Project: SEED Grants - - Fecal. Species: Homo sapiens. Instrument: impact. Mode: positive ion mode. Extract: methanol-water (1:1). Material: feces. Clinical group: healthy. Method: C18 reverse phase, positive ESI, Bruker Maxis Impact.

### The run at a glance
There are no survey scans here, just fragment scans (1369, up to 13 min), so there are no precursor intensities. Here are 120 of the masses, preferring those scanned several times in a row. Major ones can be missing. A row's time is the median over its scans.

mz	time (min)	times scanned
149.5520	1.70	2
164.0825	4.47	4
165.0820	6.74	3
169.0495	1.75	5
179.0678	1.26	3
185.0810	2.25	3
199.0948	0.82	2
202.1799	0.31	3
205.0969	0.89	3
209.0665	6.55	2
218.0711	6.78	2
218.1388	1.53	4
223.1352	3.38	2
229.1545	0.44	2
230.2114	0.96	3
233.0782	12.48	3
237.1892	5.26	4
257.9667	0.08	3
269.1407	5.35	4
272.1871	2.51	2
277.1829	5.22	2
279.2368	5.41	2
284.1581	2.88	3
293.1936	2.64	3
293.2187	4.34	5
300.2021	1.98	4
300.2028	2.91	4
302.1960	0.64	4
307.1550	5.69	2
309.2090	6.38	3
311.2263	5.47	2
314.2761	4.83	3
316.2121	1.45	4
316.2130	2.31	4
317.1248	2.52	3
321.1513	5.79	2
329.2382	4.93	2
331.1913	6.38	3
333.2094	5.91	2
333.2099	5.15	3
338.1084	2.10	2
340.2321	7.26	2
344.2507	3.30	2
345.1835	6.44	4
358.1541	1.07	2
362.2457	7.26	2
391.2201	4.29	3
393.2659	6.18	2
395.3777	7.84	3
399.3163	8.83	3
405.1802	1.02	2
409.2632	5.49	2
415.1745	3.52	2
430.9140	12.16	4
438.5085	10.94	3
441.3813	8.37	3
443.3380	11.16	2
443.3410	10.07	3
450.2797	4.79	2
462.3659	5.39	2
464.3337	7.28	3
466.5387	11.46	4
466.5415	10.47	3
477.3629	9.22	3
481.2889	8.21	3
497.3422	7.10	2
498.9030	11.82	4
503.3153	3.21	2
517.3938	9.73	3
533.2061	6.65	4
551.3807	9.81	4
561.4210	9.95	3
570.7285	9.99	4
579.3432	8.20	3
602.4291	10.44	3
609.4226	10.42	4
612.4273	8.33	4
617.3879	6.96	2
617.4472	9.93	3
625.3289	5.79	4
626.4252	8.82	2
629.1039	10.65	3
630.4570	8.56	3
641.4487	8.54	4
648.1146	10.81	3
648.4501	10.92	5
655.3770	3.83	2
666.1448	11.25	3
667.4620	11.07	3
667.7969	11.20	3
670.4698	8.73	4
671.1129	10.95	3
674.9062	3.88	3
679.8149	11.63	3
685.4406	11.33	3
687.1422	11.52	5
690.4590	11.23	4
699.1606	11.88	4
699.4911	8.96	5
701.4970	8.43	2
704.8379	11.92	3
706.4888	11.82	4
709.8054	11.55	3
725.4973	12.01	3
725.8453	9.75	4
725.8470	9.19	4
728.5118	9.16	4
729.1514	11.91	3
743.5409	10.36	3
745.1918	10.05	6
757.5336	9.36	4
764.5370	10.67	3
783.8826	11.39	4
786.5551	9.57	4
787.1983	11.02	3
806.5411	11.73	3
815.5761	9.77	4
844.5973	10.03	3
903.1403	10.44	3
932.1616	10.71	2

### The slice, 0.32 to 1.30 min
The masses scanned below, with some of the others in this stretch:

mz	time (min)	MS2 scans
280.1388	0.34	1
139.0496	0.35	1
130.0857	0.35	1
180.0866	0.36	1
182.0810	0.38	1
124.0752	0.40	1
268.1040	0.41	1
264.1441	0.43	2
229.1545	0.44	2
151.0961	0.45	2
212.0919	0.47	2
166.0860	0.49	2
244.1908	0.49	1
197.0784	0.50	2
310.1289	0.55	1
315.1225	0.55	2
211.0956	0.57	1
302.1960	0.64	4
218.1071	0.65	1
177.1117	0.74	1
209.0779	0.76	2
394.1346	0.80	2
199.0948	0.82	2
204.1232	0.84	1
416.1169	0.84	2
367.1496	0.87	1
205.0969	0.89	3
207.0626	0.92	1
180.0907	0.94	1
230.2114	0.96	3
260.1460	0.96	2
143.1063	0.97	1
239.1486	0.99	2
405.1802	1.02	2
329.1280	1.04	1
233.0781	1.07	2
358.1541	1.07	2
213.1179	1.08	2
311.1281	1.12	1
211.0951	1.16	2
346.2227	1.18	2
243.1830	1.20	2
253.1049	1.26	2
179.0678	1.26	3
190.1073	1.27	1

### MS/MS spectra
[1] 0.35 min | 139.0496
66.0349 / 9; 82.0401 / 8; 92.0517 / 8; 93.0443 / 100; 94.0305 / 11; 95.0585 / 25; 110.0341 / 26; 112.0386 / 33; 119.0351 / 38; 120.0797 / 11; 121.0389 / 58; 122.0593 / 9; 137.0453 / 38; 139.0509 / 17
[M+H]+ of C6H6N2O2, probably Urocanic acid, O=C(O)C=Cc1cnc[nH]1.
Ranked candidates for C6H6N2O2 [M+H]+: Urocanic acid, O=C(O)C=Cc1cnc[nH]1 0.81; 2-(1H-pyrimidin-6-ylidene)acetic acid, O=C(O)C=C1C=CN=CN1 0.06; other 0.13
Assigned peaks: 139.0509 = precursor; 121.0389 = C6H5N2O+ (loss of H2O); 112.0386 = C5H6NO2+ (loss of HCN); 94.0305 = C5H4NO+ (loss of CH3NO); 93.0443 = C5H5N2+ (loss of CH2O2); 66.0349 = C4H4N+ (loss of C2H3NO2)

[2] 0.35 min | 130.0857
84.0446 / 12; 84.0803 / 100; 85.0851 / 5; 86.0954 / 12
C6H12NO2+; most likely C6H11NO2 as [M+H]+. No structure assigned. Class: Carboxylic acids and derivatives.
Ranked candidates for C6H11NO2 [M+H]+: Pipecolic acid, O=C(O)C1CCCCN1 0.19; N-Methyl-L-proline, CN1CCCC1C(=O)O 0.05; cycloleucine, NC1(C(=O)O)CCCC1 0.03; other 0.73
Assigned peaks: 86.0954 = C5H12N+ (loss of CO2); 84.0803 = C5H10N+ (loss of CH2O2); 84.0446 = C4H6NO+ (loss of C2H6O)

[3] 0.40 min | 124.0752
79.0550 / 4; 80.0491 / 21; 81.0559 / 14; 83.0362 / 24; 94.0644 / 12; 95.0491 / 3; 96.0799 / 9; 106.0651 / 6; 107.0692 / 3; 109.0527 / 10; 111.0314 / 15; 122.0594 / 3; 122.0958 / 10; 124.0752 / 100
C7H10NO+; most likely C7H9NO as [M+H]+. No structure assigned. Class: Pyridines and derivatives.
Assigned peaks: 124.0752 = precursor; 106.0651 = C7H8N+ (loss of H2O); 96.0799 = C6H10N+ (loss of CO); 95.0491 = C6H7O+ (loss of CH3N); 94.0644 = C6H8N+ (loss of CH2O); 80.0491 = C5H6N+ (loss of C2H4O); 79.0550 = C6H7+ (loss of CH3NO)

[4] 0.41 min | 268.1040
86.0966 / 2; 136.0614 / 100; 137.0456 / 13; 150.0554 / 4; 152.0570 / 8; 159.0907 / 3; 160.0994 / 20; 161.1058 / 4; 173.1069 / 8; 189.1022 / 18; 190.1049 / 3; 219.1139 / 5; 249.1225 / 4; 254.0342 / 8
C10H14N5O4+; most likely C10H13N5O4 as [M+H]+. No structure assigned. Class: Purine nucleosides.
Ranked candidates for C10H13N5O4 [M+H]+: Adenosine, Nc1ncnc2c1ncn2C1OC(CO)C(O)C1O 0.36; 2-(hydroxymethyl)-5-(2-imino-1H-purin-9-yl)oxolane-3,4-diol, N=c1nc2c(c[nH]1)ncn2C1OC(CO)C(O)C1O 0.03; other 0.61
Assigned peaks: 152.0570 = C5H6N5O+ (loss of C5H8O3); 137.0456 = C5H5N4O+ (loss of C5H9NO3); 136.0614 = C5H6N5+ (loss of C5H8O4)

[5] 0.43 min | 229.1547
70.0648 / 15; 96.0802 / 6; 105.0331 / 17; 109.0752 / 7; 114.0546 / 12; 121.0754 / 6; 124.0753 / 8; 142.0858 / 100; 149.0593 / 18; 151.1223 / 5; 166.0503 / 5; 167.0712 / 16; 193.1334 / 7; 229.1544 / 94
C11H21N2O3+; most likely C11H20N2O3 as [M+H]+. No structure assigned. This scan alone may not settle the call.
Assigned peaks: 229.1544 = precursor; 193.1334 = C11H17N2O+ (loss of 2 H2O); 151.1223 = C9H15N2+ (loss of C2H6O3); 142.0858 = C7H12NO2+ (loss of C4H9NO); 124.0753 = C7H10NO+ (loss of C4H11NO2); 121.0754 = C7H9N2+; 114.0546 = C5H8NO2+ (loss of C6H13NO); 109.0752 = C6H9N2+ (loss of C5H12O3); 105.0331 = C7H5O+; 96.0802 = C6H10N+ (loss of C5H11NO3); 70.0648 = C4H8N+ (loss of C7H13NO3)

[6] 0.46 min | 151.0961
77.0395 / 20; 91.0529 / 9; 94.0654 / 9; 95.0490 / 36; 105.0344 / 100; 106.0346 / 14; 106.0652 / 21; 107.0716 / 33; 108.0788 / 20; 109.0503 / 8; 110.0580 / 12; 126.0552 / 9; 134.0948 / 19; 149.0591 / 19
Ion formula C6H15O4+; adduct and structure open.

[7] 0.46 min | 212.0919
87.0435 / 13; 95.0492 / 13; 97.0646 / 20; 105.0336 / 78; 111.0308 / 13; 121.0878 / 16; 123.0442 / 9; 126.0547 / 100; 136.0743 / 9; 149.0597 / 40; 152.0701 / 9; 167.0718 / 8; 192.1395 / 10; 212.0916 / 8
C10H14NO4+; most likely C10H13NO4 as [M+H]+. No structure assigned.
Assigned peaks: 212.0916 = precursor; 167.0718 = C9H11O3+ (loss of CH3NO); 152.0701 = C8H10NO2+ (loss of C2H4O2); 149.0597 = C9H9O2+ (loss of CH5NO2); 136.0743 = C8H10NO+ (loss of C2H4O3); 126.0547 = C6H8NO2+ (loss of C4H6O2); 123.0442 = C7H7O2+ (loss of C3H7NO2); 105.0336 = C7H5O+ (loss of C3H9NO3); 97.0646 = C6H9O+ (loss of C4H5NO3); 95.0492 = C6H7O+ (loss of C4H7NO3); 87.0435 = C4H7O2+ (loss of C6H7NO2)

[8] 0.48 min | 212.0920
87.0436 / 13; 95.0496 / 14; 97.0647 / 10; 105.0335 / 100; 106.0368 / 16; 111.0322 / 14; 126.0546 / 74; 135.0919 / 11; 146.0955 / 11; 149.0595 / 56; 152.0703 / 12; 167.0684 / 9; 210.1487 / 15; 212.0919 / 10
C10H14NO4+; most likely C10H13NO4 as [M+H]+. No structure assigned. This scan alone may not settle the call.
Assigned peaks: 212.0919 = precursor; 152.0703 = C8H10NO2+ (loss of C2H4O2); 149.0595 = C9H9O2+ (loss of CH5NO2); 126.0546 = C6H8NO2+ (loss of C4H6O2); 105.0335 = C7H5O+ (loss of C3H9NO3); 97.0647 = C6H9O+ (loss of C4H5NO3); 95.0496 = C6H7O+ (loss of C4H7NO3); 87.0436 = C4H7O2+ (loss of C6H7NO2)

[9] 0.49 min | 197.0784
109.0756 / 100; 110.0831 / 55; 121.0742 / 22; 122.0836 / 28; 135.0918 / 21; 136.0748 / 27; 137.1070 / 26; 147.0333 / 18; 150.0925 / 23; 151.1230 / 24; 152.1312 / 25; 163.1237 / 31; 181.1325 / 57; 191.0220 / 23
No formula scored well. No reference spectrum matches.

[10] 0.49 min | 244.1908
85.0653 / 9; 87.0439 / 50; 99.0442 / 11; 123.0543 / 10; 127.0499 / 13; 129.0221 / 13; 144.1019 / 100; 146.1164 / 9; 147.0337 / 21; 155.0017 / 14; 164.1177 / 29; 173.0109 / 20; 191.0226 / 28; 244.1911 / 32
Ion formula probably C13H26NO3+.
Assigned peaks: 244.1911 = precursor; 146.1164 = C7H16NO2+ (loss of C6H10O); 144.1019 = C7H14NO2+ (loss of C6H12O); 99.0442 = C5H7O2+ (loss of C8H19NO); 87.0439 = C4H7O2+ (loss of C9H19NO); 85.0653 = C5H9O+ (loss of C8H17NO2)

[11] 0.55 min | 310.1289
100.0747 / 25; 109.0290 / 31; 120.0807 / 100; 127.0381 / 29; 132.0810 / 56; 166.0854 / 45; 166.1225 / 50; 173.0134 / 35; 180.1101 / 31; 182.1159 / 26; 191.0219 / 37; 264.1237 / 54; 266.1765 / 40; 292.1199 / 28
Ion formula C15H20NO6+; adduct and structure open.
Assigned peaks: 292.1199 = C15H18NO5+ (loss of H2O); 264.1237 = C14H18NO4+ (loss of CH2O2); 182.1159 = C10H16NO2+ (loss of C5H4O4); 166.1225 = C10H16NO+ (loss of C5H4O5); 166.0854 = C9H12NO2+ (loss of C6H8O4); 132.0810 = C9H10N+ (loss of C6H10O6); 127.0381 = C6H7O3+ (loss of C9H13NO3); 120.0807 = C8H10N+ (loss of C7H10O6); 109.0290 = C6H5O2+; 100.0747 = C5H10NO+

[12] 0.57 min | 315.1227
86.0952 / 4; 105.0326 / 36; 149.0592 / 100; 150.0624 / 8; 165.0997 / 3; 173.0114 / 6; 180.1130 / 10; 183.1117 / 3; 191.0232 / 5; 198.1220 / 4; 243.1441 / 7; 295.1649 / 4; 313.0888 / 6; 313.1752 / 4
[M+H]+ of C18H18O5, probably Diethylene glycol dibenzoate, O=C(OCCOCCOC(=O)c1ccccc1)c1ccccc1. This scan alone may not settle the call.
Ranked candidates for C18H18O5 [M+H]+: Diethylene glycol dibenzoate, O=C(OCCOCCOC(=O)c1ccccc1)c1ccccc1 0.75; other 0.25
Assigned peaks: 149.0592 = C9H9O2+ (loss of C9H10O3); 105.0326 = C7H5O+ benzoyl

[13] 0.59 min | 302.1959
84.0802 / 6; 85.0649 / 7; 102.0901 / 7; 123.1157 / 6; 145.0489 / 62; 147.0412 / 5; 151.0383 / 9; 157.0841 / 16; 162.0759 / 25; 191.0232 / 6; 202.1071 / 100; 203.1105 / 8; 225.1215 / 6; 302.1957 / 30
C15H28NO5+; most likely C15H27NO5 as [M+H]+. No structure assigned. This scan alone may not settle the call.
Ranked candidates for C15H27NO5 [M+H]+: CC1(C)CC(O)CC(C)(C)N1CCOC(=O)CCC(=O)O 0.42; other 0.58
Assigned peaks: 302.1957 = precursor; 202.1071 = C9H16NO4+ (loss of C6H12O); 162.0759 = C6H12NO4+ (loss of C9H16O); 151.0383 = C8H7O3+; 145.0489 = C6H9O4+ (loss of C9H19NO); 123.1157 = C9H15+ (loss of C6H13NO5); 102.0901 = C5H12NO+; 85.0649 = C5H9O+; 84.0802 = C5H10N+

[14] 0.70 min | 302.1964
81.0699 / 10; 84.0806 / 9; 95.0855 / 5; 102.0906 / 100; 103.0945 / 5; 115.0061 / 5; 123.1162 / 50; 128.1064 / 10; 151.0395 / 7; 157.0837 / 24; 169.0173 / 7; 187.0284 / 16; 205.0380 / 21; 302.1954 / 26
Tentatively CC1(C)CC(OC(=O)CCC(=O)O)CC(C)(C)N1CCO (C15H27NO5, [M+H]+).
Ranked candidates for C15H27NO5 [M+H]+: CC1(C)CC(OC(=O)CCC(=O)O)CC(C)(C)N1CCO 0.58; CC1(C)CC(O)CC(C)(C)N1CCOC(=O)CCC(=O)O 0.05; CCON1C(C)(C)CC(OC(=O)CCC(=O)O)CC1(C)C 0.04; CC(O)N1C(C)(C)CC(OC(=O)CCC(=O)O)CC1(C)C 0.03; other 0.30
Assigned peaks: 302.1954 = precursor; 151.0395 = C8H7O3+; 128.1064 = C7H14NO+ (loss of C8H14O4); 123.1162 = C9H15+ (loss of C6H13NO5); 102.0906 = C5H12NO+; 95.0855 = C7H11+; 84.0806 = C5H10N+; 81.0699 = C6H9+

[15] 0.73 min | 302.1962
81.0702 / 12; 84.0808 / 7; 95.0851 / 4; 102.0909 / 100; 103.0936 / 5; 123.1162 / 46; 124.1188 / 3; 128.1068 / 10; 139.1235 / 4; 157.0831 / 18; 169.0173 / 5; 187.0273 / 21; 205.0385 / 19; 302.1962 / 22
Tentatively CC1(C)CC(OC(=O)CCC(=O)O)CC(C)(C)N1CCO (C15H27NO5, [M+H]+).
Ranked candidates for C15H27NO5 [M+H]+: CC1(C)CC(OC(=O)CCC(=O)O)CC(C)(C)N1CCO 0.60; CC1(C)CC(O)CC(C)(C)N1CCOC(=O)CCC(=O)O 0.05; CCON1C(C)(C)CC(OC(=O)CCC(=O)O)CC1(C)C 0.04; CC(O)N1C(C)(C)CC(OC(=O)CCC(=O)O)CC1(C)C 0.03; other 0.28
Assigned peaks: 302.1962 = precursor; 128.1068 = C7H14NO+ (loss of C8H14O4); 123.1162 = C9H15+ (loss of C6H13NO5); 102.0909 = C5H12NO+; 84.0808 = C5H10N+; 81.0702 = C6H9+

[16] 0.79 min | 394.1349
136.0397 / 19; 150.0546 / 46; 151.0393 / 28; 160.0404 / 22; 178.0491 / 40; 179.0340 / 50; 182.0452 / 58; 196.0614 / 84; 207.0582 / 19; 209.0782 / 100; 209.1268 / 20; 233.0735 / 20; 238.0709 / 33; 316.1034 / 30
No formula scored well. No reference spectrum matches.

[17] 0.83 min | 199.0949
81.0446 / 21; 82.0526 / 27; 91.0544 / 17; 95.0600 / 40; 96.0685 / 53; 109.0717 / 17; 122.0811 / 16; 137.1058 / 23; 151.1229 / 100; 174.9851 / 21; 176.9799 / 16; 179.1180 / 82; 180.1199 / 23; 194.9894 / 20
Ion formula probably C8H16NaO4+. Another ion of the same compound would help confirm this. Much of the strong signal is not assigned to this ion.

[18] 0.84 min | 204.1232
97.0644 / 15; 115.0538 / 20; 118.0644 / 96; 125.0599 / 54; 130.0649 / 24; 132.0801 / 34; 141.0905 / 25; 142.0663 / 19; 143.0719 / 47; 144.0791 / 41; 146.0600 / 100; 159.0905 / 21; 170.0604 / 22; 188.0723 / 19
No formula scored well. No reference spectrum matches.

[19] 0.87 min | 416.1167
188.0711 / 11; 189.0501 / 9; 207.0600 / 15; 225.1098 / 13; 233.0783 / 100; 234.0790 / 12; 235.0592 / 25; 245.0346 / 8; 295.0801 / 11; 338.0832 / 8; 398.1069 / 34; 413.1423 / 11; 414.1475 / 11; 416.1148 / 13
Mass differences fit H2O to 398.1069. No formula scored well. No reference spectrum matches.

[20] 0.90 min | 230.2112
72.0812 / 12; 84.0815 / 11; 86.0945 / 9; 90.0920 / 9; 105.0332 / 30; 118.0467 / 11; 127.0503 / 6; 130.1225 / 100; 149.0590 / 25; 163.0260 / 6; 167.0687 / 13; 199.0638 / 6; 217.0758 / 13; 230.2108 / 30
C13H28NO2+; most likely C13H27NO2 as [M+H]+. No structure assigned.
Ranked candidates for C13H27NO2 [M+H]+: 1-(2-hydroxybutyl)-2,2,6,6-tetramethylpiperidin-4-ol, CCC(O)CN1C(C)(C)CC(O)CC1(C)C 0.15; 1-(4-hydroxybutyl)-2,2,6,6-tetramethylpiperidin-4-ol, CC1(C)CC(O)CC(C)(C)N1CCCCO 0.05; other 0.80
Assigned peaks: 230.2108 = precursor; 130.1225 = C7H16NO+ (loss of C6H12O); 90.0920 = C4H12NO+ (loss of C9H16O); 84.0815 = C5H10N+ (loss of C8H18O2); 72.0812 = C4H10N+ (loss of C9H18O2)

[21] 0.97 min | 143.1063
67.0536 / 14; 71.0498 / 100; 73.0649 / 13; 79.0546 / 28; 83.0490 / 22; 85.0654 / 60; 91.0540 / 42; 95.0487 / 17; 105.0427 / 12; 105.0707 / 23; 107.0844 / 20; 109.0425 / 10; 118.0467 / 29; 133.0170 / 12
Ion formula C8H15O2+; adduct and structure open.
Assigned peaks: 107.0844 = C8H11+ (loss of 2 H2O); 95.0487 = C6H7O+; 91.0540 = C7H7+; 85.0654 = C5H9O+ (loss of C3H6O); 83.0490 = C5H7O+ (loss of C3H8O); 79.0546 = C6H7+; 73.0649 = C4H9O+ (loss of C4H6O); 71.0498 = C4H7O+ (loss of C4H8O); 67.0536 = C5H7+ (loss of C3H8O2)

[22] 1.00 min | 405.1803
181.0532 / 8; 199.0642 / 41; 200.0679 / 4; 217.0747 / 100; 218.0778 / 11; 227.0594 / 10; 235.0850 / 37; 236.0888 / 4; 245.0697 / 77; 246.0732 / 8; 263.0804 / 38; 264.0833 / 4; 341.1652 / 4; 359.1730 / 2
Tentative formulas, best first: C19H25N4O6+, score 0.08. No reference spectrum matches.

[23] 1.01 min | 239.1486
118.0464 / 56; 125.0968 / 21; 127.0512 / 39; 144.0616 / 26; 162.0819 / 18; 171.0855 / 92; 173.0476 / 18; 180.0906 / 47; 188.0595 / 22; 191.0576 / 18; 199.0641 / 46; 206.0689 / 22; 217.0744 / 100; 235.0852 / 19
Mass differences fit C5H8 to 171.0855. No formula scored well. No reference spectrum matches.

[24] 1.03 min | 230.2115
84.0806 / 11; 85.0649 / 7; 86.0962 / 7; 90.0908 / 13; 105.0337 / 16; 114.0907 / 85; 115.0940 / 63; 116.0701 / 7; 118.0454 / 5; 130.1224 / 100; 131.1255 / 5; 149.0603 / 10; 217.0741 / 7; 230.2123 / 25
Ion formula probably C13H28NO2+.
Assigned peaks: 230.2123 = precursor; 130.1224 = C7H16NO+ (loss of C6H12O); 116.0701 = C5H10NO2+ (loss of C8H18); 114.0907 = C6H12NO+ (loss of C7H16O); 90.0908 = C4H12NO+ (loss of C9H16O); 86.0962 = C5H12N+ (loss of C8H16O2); 85.0649 = C5H9O+ (loss of C8H19NO); 84.0806 = C5H10N+ (loss of C8H18O2)

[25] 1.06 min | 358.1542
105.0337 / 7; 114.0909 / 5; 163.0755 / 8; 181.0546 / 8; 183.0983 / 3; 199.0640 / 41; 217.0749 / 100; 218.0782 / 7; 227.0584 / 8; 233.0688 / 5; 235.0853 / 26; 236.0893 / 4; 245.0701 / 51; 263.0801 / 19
No formula scored well. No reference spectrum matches.

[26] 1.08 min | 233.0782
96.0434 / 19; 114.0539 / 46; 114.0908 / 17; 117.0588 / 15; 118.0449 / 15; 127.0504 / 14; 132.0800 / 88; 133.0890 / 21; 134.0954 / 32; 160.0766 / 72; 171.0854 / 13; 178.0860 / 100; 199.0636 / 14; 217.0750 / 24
Reads as calcium adduct ion (CaC8H19NO2S+).

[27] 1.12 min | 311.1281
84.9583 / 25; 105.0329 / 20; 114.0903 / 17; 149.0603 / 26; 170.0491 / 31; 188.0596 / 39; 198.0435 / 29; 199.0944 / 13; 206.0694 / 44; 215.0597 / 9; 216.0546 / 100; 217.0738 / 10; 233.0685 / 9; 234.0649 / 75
Ion formula probably C19H19O4+. This spectrum alone may not be enough to confirm it. Much of the strong signal is not assigned to this ion.

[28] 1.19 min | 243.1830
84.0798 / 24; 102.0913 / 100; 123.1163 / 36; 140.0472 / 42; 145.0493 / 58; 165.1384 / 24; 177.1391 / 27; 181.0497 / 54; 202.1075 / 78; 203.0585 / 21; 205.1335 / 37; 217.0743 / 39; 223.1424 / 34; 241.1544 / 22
Small ions: 84.0798 C5H10N+. No formula scored well. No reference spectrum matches.

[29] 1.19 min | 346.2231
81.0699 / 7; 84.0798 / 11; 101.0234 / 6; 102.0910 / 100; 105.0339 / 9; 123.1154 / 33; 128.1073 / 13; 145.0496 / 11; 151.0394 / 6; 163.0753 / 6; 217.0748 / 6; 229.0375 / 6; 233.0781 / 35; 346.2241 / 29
C17H32NO6+; most likely C17H31NO6 as [M+H]+. No structure assigned.
Ranked candidates for C17H31NO6 [M+H]+: CC1(C)CC(OC(=O)CCC(=O)OCCO)CC(C)(C)N1CCO (in silico) 0.14; CC1(C)CC(OCCOC(=O)CCC(=O)O)CC(C)(C)N1CCO (in silico) 0.04; other 0.82
Assigned peaks: 346.2241 = precursor; 163.0753 = C10H11O2+; 151.0394 = C8H7O3+; 145.0496 = C6H9O4+; 128.1073 = C7H14NO+; 123.1154 = C9H15+; 105.0339 = C7H5O+; 102.0910 = C5H12NO+; 101.0234 = C4H5O3+; 84.0798 = C5H10N+; 81.0699 = C6H9+

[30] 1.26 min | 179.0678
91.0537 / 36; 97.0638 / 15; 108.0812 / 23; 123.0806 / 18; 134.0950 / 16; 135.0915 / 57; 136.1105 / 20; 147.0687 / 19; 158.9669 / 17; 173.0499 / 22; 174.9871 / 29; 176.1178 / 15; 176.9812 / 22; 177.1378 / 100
No formula scored well. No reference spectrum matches.

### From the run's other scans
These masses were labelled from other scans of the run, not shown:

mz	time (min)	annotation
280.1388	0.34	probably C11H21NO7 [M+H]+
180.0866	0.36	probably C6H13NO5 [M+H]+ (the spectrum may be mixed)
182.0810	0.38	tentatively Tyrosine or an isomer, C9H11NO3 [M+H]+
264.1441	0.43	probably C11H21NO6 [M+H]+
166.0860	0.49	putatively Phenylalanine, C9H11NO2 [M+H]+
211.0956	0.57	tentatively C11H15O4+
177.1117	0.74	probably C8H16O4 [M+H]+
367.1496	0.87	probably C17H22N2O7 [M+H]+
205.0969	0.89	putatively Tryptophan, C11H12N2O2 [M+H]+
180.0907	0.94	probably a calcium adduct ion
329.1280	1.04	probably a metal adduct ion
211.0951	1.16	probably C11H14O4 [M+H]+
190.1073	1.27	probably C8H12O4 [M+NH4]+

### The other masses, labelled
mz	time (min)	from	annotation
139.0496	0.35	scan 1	likely Urocanic acid, C6H6N2O2 [M+H]+
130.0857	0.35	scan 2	probably C6H11NO2 [M+H]+
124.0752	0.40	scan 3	probably C7H9NO [M+H]+
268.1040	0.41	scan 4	probably C10H13N5O4 [M+H]+
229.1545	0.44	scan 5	probably C11H20N2O3 [M+H]+
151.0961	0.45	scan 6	probably C6H15O4+
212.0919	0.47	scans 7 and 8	probably C10H13NO4 [M+H]+
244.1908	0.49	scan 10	tentatively C13H26NO3+
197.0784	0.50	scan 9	not assigned
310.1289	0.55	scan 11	C15H20NO6+
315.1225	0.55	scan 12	likely Diethylene glycol dibenzoate, C18H18O5 [M+H]+, usually a lab contaminant
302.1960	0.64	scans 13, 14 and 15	tentatively CC1(C)CC(OC(=O)CCC(=O)O)CC(C)(C)N1CCO, C15H27NO5 [M+H]+, usually a lab contaminant
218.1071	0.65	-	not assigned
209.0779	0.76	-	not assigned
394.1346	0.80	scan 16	not assigned
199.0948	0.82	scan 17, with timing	probably [M+Na]+ of the molecule that gives 177.1117 (C8H16O4)
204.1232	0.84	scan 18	not assigned
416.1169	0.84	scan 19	not assigned
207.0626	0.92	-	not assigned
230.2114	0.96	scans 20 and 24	probably C13H27NO2 [M+H]+
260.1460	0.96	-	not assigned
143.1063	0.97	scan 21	C8H15O2+
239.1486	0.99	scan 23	not assigned
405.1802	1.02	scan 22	not assigned
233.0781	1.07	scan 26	probably a calcium adduct ion
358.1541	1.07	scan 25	not assigned
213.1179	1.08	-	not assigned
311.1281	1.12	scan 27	tentatively C19H19O4+ (the spectrum may be mixed)
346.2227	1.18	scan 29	probably C17H31NO6 [M+H]+
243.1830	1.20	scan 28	not assigned
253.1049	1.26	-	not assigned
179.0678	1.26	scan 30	not assigned

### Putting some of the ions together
- At 0.74 min, 2 masses probably come from one molecule, C8H16O4: 177.1117 [M+H]+ and 199.0948 [M+Na]+.